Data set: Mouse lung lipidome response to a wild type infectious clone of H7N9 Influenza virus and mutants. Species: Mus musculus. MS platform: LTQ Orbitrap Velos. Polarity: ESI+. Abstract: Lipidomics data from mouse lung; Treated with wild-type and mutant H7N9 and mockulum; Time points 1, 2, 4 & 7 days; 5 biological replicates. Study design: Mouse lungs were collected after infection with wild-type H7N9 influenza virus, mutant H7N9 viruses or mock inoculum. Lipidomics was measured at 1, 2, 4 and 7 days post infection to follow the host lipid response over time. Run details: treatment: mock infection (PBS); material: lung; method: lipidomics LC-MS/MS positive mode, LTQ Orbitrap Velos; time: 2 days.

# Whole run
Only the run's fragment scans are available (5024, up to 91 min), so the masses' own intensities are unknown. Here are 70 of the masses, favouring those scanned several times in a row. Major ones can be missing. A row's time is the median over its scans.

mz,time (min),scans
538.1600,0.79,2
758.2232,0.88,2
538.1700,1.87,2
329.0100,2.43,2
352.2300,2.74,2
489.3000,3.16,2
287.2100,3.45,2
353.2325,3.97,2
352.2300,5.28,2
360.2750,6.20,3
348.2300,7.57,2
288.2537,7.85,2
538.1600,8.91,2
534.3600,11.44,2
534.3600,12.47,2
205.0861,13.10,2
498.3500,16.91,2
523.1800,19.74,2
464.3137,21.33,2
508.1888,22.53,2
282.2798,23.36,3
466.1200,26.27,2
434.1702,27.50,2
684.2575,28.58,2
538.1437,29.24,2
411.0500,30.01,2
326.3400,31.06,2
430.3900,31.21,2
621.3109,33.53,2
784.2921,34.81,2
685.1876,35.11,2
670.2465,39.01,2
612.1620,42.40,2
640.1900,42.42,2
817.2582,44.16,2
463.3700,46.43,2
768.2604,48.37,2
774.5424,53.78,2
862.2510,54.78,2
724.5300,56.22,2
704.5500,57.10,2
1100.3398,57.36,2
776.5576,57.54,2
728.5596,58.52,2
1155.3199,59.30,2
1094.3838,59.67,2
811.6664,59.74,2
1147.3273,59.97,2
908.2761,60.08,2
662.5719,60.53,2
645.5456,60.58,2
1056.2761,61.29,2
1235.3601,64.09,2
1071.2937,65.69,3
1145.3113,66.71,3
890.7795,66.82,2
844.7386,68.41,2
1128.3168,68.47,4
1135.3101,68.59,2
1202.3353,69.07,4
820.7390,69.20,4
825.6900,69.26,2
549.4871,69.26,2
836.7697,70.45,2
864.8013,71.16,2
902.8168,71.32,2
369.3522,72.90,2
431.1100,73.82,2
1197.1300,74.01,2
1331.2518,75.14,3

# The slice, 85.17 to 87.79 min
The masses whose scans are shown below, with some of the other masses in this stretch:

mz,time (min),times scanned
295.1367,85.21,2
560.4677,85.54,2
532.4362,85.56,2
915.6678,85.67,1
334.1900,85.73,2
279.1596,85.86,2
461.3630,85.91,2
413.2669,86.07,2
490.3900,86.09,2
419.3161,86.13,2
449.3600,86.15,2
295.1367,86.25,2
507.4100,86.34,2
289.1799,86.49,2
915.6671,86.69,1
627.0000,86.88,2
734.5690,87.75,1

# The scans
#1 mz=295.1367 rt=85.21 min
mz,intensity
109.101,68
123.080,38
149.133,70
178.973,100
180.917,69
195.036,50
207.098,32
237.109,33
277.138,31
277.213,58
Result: Reads as siloxane background ion. This scan alone may not settle the call. (p = 0.93)

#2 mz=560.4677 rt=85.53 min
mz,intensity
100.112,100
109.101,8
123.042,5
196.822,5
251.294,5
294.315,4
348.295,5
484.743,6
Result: Tentative composition C35H62NO4+. This scan alone may not settle the call. (p = 0.75).
Peak formulas, by exact mass: 109.101: C8H13+; 100.112: C6H14N+

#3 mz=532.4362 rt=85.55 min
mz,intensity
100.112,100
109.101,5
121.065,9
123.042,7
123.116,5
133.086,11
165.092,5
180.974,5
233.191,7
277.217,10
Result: Tentative formulas, best first: C33H58NO4+, score 0.78. Under C33H58NO4+: assigned ions: 277.217 C18H29O2+, 233.191 C16H25O+, 165.092 C10H13O2+, 123.116 C9H15+, 121.065 C8H9O+, 109.101 C8H13+, 100.112 C6H14N+.

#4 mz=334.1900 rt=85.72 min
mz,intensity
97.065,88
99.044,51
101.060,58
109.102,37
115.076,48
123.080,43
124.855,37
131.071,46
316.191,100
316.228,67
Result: Small ions: 131.071 C6H11O3+, 123.080 C8H11O+, 115.076 C6H11O2+, 109.102 C8H13+, 101.060 C5H9O2+, 99.044 C5H7O2+, 97.065 C6H9O+.

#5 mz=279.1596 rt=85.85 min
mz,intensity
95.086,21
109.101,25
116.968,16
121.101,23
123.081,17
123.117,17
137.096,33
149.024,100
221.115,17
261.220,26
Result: Likely formula C16H22O4 ([M+H]+, ion C16H23O4+). (p = 0.84).
Peak formulas, by exact mass: 149.024: C8H5O3+; 137.096: C9H13O+; 123.117: C9H15+; 123.081: C8H11O+; 121.101: C9H13+; 109.101: C8H13+; 95.086: C7H11+
Chance of each structure for C16H22O4 [M+H]+: Dibutyl phthalate, CCCCOC(=O)c1ccccc1C(=O)OCCCC 12%; something else 88%

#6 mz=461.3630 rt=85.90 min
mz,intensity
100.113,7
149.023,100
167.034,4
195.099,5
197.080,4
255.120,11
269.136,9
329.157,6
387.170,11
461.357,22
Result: Likely formula C29H48O4 ([M+H]+, ion C29H49O4+). This scan alone may not settle the call. (p = 0.86).
Peak formulas, by exact mass: 149.023: C8H5O3+
Chance of each structure for C29H48O4 [M+H]+: 1-O-decyl 2-O-undecyl benzene-1,2-dicarboxylate, CCCCCCCCCCCOC(=O)c1ccccc1C(=O)OCCCCCCCCCC 13%; 2-henicosoxycarbonylbenzoic acid, CCCCCCCCCCCCCCCCCCCCCOC(=O)c1ccccc1C(=O)O 8%; something else 79%

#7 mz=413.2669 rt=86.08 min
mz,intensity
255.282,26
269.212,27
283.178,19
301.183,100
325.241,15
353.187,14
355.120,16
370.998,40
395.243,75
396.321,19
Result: Tentative composition C24H38NaO4+.

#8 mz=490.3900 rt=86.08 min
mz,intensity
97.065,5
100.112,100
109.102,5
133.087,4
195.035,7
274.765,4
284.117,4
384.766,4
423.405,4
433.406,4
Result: Tentative formulas, best first: C30H52NO4+, score 0.61. The first would be C30H51NO4 as [M+H]+. Under C30H52NO4+: assigned product ions: 109.102 C8H13+, 100.112 C6H14N+, 97.065 C6H9O+.

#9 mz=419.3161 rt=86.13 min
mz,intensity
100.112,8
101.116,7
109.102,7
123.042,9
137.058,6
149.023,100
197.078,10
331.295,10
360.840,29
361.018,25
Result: [M+H]+ of C26H42O4; a weak lead is Diisononyl phthalate, CC(C)CCCCCCOC(=O)c1ccccc1C(=O)OCCCCCCC(C)C or something close to it. (p = 0.55).
Peak formulas, by exact mass: 149.023: C8H5O3+; 109.102: C8H13+
Chance of each structure for C26H42O4 [M+H]+: Diisononyl phthalate, CC(C)CCCCCCOC(=O)c1ccccc1C(=O)OCCCCCCC(C)C 49%; something else 51%

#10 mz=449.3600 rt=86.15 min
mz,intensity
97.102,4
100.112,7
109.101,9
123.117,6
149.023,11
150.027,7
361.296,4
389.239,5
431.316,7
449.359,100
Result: Small ions: 123.117 C9H15+, 109.101 C8H13+, 100.112 C6H14N+, 97.102 C7H13+.

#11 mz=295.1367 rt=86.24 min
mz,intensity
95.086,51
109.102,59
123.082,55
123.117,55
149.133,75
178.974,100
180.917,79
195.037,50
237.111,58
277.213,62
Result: Small ions: 149.133 C11H17+, 123.117 C9H15+, 109.102 C8H13+, 95.086 C7H11+.

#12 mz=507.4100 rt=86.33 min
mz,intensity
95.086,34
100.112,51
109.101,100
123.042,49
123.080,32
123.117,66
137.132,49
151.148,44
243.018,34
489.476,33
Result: Small ions: 151.148 C11H19+, 137.132 C10H17+, 123.117 C9H15+, 123.080 C8H11O+, 109.101 C8H13+, 100.112 C6H14N+, 95.086 C7H11+.

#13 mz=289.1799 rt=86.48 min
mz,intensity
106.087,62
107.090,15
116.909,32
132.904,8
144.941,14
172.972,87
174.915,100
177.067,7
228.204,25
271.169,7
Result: No confident match or formula.

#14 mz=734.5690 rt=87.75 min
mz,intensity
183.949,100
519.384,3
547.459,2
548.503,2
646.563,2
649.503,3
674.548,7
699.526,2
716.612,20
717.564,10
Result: Tentative composition C40H81NO8P+. Much of the strong signal is not assigned to this ion.

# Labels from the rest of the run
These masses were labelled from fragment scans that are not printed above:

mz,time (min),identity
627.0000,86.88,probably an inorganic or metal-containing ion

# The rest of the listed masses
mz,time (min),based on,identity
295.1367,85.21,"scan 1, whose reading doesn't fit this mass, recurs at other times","no label (perhaps background, or a peak's tail)"
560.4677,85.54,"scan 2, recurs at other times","tentatively C35H62NO4+ (perhaps background, or a peak's tail)"
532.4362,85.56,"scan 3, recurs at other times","no label (perhaps background, or a peak's tail)"
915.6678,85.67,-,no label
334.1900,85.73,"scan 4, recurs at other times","no label (perhaps background, or a peak's tail)"
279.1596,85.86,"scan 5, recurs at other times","probably C16H22O4 [M+H]+ (perhaps background, or a peak's tail)"
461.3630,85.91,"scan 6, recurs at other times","probably C29H48O4 [M+H]+ (perhaps background, or a peak's tail)"
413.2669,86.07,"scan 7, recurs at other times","tentatively C24H38NaO4+ (perhaps background, or a peak's tail)"
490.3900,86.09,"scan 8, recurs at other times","no label (perhaps background, or a peak's tail)"
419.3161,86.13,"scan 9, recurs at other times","tentatively Diisononyl phthalate or an isomer, C26H42O4 [M+H]+, usually a lab contaminant (perhaps background, or a peak's tail)"
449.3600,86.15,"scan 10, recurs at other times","no label (perhaps background, or a peak's tail)"
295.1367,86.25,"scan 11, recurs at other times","no label (perhaps background, or a peak's tail)"
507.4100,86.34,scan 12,no label
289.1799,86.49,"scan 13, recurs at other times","no label (perhaps background, or a peak's tail)"
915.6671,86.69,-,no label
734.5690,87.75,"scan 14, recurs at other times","tentatively C40H81NO8P+ (the spectrum may be mixed) (perhaps background, or a peak's tail)"